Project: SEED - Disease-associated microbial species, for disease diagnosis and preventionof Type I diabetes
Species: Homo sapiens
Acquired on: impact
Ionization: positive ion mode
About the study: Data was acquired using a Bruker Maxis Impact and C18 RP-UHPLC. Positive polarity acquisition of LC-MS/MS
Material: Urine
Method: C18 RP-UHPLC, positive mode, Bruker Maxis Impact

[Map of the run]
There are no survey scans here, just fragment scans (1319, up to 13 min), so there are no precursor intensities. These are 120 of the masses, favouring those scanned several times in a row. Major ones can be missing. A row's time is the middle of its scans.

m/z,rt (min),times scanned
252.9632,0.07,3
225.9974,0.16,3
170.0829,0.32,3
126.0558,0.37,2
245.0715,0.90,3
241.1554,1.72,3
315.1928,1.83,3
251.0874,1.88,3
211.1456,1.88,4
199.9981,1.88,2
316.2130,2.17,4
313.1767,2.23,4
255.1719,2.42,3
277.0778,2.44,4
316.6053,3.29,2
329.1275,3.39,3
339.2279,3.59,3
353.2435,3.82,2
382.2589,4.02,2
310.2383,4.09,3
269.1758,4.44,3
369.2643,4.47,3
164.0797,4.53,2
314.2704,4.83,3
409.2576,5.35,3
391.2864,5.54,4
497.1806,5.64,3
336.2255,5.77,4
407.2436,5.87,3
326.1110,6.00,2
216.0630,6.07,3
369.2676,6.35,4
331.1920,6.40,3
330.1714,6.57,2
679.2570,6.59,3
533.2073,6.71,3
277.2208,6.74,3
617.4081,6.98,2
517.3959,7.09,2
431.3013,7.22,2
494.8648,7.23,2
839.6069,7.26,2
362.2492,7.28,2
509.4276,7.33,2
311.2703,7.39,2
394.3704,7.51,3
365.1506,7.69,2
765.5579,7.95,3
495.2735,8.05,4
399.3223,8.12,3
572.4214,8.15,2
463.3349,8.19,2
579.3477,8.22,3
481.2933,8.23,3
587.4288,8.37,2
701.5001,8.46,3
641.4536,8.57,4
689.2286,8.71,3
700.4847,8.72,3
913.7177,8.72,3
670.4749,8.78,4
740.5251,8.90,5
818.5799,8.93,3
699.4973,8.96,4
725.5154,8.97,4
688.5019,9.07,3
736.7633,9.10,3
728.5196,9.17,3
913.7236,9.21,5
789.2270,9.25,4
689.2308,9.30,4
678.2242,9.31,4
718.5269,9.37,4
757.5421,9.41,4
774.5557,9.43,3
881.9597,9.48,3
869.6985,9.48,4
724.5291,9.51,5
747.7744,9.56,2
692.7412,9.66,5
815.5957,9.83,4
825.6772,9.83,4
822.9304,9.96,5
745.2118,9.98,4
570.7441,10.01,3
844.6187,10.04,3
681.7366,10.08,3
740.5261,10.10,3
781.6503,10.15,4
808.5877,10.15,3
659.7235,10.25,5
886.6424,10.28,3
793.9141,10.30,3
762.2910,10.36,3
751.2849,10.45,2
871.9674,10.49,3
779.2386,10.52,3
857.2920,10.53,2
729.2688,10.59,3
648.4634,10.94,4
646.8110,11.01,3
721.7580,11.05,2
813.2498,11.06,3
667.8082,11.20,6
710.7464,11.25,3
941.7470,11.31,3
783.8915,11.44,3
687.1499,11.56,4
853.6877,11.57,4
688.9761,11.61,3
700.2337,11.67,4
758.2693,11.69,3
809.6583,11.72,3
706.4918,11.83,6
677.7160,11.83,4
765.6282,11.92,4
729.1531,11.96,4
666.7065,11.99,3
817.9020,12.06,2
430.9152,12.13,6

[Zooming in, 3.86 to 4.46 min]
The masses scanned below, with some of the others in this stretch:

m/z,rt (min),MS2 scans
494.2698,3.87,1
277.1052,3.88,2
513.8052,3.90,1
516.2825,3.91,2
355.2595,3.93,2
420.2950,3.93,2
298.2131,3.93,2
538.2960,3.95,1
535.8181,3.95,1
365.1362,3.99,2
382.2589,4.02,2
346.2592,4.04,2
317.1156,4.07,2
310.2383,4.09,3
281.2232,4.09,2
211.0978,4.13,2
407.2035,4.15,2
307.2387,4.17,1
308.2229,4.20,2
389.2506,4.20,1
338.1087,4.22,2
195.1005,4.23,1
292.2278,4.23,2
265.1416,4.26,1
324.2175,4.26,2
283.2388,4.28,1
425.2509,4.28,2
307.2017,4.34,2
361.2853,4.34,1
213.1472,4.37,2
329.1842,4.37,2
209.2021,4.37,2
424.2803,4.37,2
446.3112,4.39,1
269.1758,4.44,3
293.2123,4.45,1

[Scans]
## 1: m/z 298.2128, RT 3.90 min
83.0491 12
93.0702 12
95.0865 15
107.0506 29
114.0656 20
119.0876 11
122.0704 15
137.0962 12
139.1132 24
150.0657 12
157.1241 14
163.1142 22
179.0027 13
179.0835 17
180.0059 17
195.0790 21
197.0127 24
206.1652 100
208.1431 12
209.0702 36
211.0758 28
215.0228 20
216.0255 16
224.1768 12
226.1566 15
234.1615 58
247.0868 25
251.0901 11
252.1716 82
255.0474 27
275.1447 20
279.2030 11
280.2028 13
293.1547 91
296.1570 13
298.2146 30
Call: Mass differences fit H2O to 280.2028, C2H6O to 252.1716. By mass alone: 157.1241 C9H17O2+, 95.0865 C7H11+. Formula: undetermined. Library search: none.

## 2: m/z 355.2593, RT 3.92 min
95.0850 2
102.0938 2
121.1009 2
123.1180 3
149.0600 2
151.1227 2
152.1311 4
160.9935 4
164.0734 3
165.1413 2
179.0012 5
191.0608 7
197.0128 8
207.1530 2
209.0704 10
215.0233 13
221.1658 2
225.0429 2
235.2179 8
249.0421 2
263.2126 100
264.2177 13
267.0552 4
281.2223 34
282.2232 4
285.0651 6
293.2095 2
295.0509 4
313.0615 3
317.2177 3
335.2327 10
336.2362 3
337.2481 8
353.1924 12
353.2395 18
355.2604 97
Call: Tentative composition C19H35N2O4+. Estimated probability 0.62.
Peaks: 235.2179 C15H27N2+; 263.2126 C16H27N2O+ loss of C3H8O3; 281.2223 C16H29N2O2+ loss of C3H6O2; 337.2481 C19H33N2O3+ loss of H2O; 355.2604 C19H35N2O4+ (precursor)

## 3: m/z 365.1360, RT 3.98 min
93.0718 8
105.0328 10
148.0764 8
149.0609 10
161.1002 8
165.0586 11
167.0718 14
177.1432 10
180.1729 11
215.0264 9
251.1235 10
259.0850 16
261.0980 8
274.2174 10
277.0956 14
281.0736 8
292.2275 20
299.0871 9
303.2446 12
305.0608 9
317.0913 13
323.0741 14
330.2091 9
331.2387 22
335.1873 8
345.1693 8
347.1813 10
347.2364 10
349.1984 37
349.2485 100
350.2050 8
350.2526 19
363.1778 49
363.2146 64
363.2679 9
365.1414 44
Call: The ion is C20H22NaO5+. Another ion of the same compound would help confirm this. Much of the strong signal is not assigned to this ion.

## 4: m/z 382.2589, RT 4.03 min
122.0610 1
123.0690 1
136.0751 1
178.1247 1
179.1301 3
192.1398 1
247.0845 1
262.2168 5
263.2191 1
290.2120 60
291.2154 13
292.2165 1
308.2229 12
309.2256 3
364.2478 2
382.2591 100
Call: C21H36NO5+; most likely C21H35NO5 as [M+H]+. No structure assigned. Estimated probability 0.88.
Peaks: 262.2168 C17H28NO+; 290.2120 C18H28NO2+ loss of C3H8O3; 308.2229 C18H30NO3+ loss of C3H6O2; 382.2591 C21H36NO5+ (precursor)

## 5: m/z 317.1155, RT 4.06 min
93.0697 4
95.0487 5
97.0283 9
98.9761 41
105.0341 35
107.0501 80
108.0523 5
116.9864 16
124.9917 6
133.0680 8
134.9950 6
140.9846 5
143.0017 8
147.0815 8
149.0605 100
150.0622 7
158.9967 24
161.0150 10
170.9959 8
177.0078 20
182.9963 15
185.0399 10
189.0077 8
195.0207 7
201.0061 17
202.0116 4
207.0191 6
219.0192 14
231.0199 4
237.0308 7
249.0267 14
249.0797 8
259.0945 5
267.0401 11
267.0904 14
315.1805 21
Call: C15H22ClO5+; most likely C15H21ClO5 as [M+H]+. No structure assigned. Estimated probability 0.82.
Peaks: 93.0697 C7H9+; 95.0487 C6H7O+; 97.0283 C5H5O2+; 105.0341 C7H5O+; 107.0501 C7H7O+; 147.0815 C10H11O+; 149.0605 C9H9O2+; 161.0150 C10H6Cl+; 219.0192 C12H8ClO2+; 237.0308 C12H10ClO3+
Chance of each structure for C15H21ClO5 [M+H]+: 2-[2-[2-(2-chloroethoxy)ethoxy]ethoxy]ethyl benzoate, O=C(OCCOCCOCCOCCCl)c1ccccc1 (in silico) 13%; none of these 87%

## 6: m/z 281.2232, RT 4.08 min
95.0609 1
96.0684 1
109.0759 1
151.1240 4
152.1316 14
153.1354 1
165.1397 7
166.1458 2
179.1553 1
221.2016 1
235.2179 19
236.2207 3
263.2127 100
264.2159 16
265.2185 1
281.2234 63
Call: C16H29N2O2+; most likely C16H28N2O2 as [M+H]+. No structure assigned. Estimated probability 0.99.
Peaks: 165.1397 C10H17N2+; 235.2179 C15H27N2+ loss of CH2O2; 263.2127 C16H27N2O+ loss of H2O; 281.2234 C16H29N2O2+ (precursor)

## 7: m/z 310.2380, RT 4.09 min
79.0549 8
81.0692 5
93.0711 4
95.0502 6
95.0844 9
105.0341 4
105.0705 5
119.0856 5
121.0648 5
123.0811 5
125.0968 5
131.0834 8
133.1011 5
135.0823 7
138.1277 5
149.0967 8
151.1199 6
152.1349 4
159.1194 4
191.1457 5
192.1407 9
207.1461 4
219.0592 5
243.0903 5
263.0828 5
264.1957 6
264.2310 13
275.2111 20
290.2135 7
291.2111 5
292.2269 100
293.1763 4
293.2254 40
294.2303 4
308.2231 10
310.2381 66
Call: Tentative composition C18H32NO3+. Estimated probability 0.88.
Peaks: 79.0549 C6H7+; 81.0692 C6H9+; 93.0711 C7H9+; 95.0502 C6H7O+; 95.0844 C7H11+; 105.0341 C7H5O+; 105.0705 C8H9+; 119.0856 C9H11+; 121.0648 C8H9O+; 123.0811 C8H11O+; 125.0968 C8H13O+; 133.1011 C10H13+; 135.0823 C9H11O+; 138.1277 C9H16N+; 149.0967 C10H13O+; 192.1407 C12H18NO+; 264.1957 C16H26NO2+ loss of C2H6O; 264.2310 C17H30NO+ loss of CH2O2; 292.2269 C18H30NO2+ loss of H2O; 310.2381 C18H32NO3+ (precursor)

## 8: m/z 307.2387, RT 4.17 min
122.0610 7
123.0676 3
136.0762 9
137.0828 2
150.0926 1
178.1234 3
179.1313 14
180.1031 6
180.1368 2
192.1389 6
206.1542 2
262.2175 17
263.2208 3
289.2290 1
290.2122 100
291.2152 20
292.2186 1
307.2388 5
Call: The ion is C18H31N2O2+. Estimated probability 1.00.
Peaks: 122.0610 C7H8NO+; 136.0762 C8H10NO+; 180.1031 C10H14NO2+; 192.1389 C12H18NO+; 262.2175 C17H28NO+ loss of CH3NO; 290.2122 C18H28NO2+ loss of NH3; 307.2388 C18H31N2O2+ (precursor)

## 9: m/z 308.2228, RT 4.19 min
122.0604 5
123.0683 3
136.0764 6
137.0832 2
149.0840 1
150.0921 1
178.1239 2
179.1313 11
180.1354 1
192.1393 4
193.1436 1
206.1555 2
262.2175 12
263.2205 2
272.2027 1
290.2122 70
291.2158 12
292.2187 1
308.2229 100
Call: C18H30NO3+; most likely C18H29NO3 as [M+H]+. No structure assigned. Estimated probability 1.00.
Peaks: 122.0604 C7H8NO+; 136.0764 C8H10NO+; 192.1393 C12H18NO+; 262.2175 C17H28NO+ loss of CH2O2; 290.2122 C18H28NO2+ loss of H2O; 308.2229 C18H30NO3+ (precursor)

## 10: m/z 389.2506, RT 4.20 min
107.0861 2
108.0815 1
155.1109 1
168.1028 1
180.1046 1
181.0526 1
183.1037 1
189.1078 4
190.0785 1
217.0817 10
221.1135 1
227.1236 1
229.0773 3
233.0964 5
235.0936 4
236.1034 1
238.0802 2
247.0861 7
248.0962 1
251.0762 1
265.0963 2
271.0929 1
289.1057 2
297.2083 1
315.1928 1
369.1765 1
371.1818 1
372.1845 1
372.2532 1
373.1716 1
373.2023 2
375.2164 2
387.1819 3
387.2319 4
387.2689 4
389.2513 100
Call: By mass alone: 108.0815 C7H10N+, 107.0861 C8H11+. Formula: undetermined. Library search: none.

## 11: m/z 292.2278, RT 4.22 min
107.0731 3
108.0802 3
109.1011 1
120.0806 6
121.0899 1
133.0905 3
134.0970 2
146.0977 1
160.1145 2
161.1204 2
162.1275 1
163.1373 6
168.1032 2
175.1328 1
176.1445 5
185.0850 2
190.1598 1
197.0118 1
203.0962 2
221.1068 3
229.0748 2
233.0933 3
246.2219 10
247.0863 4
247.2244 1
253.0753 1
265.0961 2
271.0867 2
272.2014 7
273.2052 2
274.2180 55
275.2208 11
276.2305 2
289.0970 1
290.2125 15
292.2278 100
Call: C18H30NO2+; most likely C18H29NO2 as [M+H]+. No structure assigned. Estimated probability 0.94.
Peaks: 108.0802 C7H10N+; 120.0806 C8H10N+; 176.1445 C12H18N+; 246.2219 C17H28N+ loss of CH2O2; 274.2180 C18H28NO+ loss of H2O; 292.2278 C18H30NO2+ (precursor)

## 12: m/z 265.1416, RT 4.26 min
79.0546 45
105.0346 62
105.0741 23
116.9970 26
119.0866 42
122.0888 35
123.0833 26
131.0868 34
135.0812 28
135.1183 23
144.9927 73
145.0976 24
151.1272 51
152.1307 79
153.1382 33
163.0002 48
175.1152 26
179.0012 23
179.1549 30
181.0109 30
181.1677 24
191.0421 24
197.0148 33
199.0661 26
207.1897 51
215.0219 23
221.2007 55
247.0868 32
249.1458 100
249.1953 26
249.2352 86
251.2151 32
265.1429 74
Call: The ion is C15H21O4+. This scan alone may not settle the call. Much of the strong signal is not assigned to this ion.

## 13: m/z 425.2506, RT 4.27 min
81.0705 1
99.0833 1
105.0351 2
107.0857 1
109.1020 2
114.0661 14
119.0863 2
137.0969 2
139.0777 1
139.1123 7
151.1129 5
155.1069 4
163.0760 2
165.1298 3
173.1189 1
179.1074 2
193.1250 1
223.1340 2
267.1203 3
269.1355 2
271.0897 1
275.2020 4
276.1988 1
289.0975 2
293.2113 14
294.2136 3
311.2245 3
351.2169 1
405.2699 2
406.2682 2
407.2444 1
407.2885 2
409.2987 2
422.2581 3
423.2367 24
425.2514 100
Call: Tentative composition C18H37N2O9+. Another ion of the same compound would help confirm this.

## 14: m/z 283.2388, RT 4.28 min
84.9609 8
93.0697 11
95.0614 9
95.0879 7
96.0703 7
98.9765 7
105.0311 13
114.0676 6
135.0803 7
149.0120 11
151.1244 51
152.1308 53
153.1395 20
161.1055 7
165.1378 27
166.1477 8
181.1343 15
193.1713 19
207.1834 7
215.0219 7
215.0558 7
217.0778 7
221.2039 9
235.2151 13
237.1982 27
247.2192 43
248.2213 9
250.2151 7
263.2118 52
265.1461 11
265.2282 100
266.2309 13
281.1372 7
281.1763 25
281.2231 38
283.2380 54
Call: Formula only (level 4): ion C16H31N2O2+; adduct uncertain.
Peaks: 93.0697 C7H9+; 95.0614 C5H7N2+; 135.0803 C9H11O+; 151.1244 C9H15N2+; 153.1395 C9H17N2+; 165.1378 C10H17N2+; 181.1343 C10H17N2O+; 193.1713 C12H21N2+ loss of C4H10O2; 207.1834 C13H23N2+ loss of C3H8O2; 221.2039 C14H25N2+ loss of C2H6O2; 235.2151 C15H27N2+ loss of CH4O2; 237.1982 C14H25N2O+ loss of C2H6O; 247.2192 C16H27N2+ loss of 2 H2O; 265.2282 C16H29N2O+ loss of H2O; 283.2380 C16H31N2O2+ (precursor)

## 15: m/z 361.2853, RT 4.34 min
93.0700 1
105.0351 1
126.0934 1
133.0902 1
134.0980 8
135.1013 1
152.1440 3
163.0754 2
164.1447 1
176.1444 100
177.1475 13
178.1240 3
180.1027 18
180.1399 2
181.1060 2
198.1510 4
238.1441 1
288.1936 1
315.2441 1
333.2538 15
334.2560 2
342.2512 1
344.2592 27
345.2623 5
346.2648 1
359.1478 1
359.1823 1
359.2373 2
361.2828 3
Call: Tentative composition C22H37N2O2+. Estimated probability 0.82.
Peaks: 134.0980 C9H12N+; 176.1444 C12H18N+; 180.1027 C10H14NO2+; 198.1510 C11H20NO2+; 333.2538 C20H33N2O2+ loss of C2H4; 344.2592 C22H34NO2+ loss of NH3; 361.2828 C22H37N2O2+ (precursor)

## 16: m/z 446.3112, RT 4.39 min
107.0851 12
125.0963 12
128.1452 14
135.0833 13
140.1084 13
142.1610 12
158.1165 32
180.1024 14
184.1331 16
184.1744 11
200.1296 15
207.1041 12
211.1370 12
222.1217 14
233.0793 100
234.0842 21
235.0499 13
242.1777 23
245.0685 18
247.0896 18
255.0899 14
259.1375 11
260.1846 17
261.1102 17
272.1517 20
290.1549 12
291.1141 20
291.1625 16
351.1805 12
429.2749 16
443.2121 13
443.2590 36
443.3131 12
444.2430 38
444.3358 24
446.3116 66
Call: By mass alone: 142.1610 C9H20N+, 128.1452 C8H18N+. Formula: undetermined. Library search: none.

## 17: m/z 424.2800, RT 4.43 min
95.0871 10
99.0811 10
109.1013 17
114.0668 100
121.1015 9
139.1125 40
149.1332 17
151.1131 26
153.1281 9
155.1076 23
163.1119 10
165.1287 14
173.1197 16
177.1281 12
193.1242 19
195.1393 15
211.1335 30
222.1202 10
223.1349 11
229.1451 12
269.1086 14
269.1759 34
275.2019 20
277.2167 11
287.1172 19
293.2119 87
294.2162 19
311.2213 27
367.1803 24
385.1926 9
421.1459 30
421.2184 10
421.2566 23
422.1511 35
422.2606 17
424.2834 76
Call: By mass alone: 149.1332 C11H17+, 95.0871 C7H11+. Formula: undetermined. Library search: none.

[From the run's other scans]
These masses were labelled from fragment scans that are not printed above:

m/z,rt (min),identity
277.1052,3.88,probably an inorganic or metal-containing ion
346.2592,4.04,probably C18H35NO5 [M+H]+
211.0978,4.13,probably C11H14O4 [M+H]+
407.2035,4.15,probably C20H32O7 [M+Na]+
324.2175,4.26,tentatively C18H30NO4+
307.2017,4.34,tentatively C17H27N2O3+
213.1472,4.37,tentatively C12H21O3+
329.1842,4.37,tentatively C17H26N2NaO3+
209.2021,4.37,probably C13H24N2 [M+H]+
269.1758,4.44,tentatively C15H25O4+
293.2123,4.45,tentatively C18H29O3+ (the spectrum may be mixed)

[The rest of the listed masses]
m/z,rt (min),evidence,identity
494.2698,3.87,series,"likely a PEG-type polymer or detergent, in a series with steps of C2H4O"
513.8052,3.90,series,"likely a PEG-type polymer or detergent, in a series with steps of C2H4O"
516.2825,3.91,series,"likely a PEG-type polymer or detergent, in a series with steps of C2H4O"
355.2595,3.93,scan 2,tentatively C19H35N2O4+
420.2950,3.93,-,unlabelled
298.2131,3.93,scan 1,unlabelled
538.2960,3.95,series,"likely a PEG-type polymer or detergent, in a series with steps of C2H4O"
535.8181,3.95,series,"likely a PEG-type polymer or detergent, in a series with steps of C2H4O"
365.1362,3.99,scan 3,probably C20H22NaO5+ (the spectrum may be mixed)
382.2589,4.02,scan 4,probably C21H35NO5 [M+H]+
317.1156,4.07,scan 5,probably C15H21ClO5 [M+H]+
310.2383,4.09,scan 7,tentatively C18H32NO3+
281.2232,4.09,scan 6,probably C16H28N2O2 [M+H]+
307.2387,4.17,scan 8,C18H31N2O2+
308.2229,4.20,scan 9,probably C18H29NO3 [M+H]+
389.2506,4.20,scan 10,unlabelled
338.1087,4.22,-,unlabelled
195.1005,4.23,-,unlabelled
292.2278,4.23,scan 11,probably C18H29NO2 [M+H]+
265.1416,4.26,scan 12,probably C15H21O4+ (the spectrum may be mixed)
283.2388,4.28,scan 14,C16H31N2O2+
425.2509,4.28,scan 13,tentatively C18H37N2O9+
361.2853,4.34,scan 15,tentatively C22H37N2O2+
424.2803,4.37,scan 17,unlabelled
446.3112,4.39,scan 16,unlabelled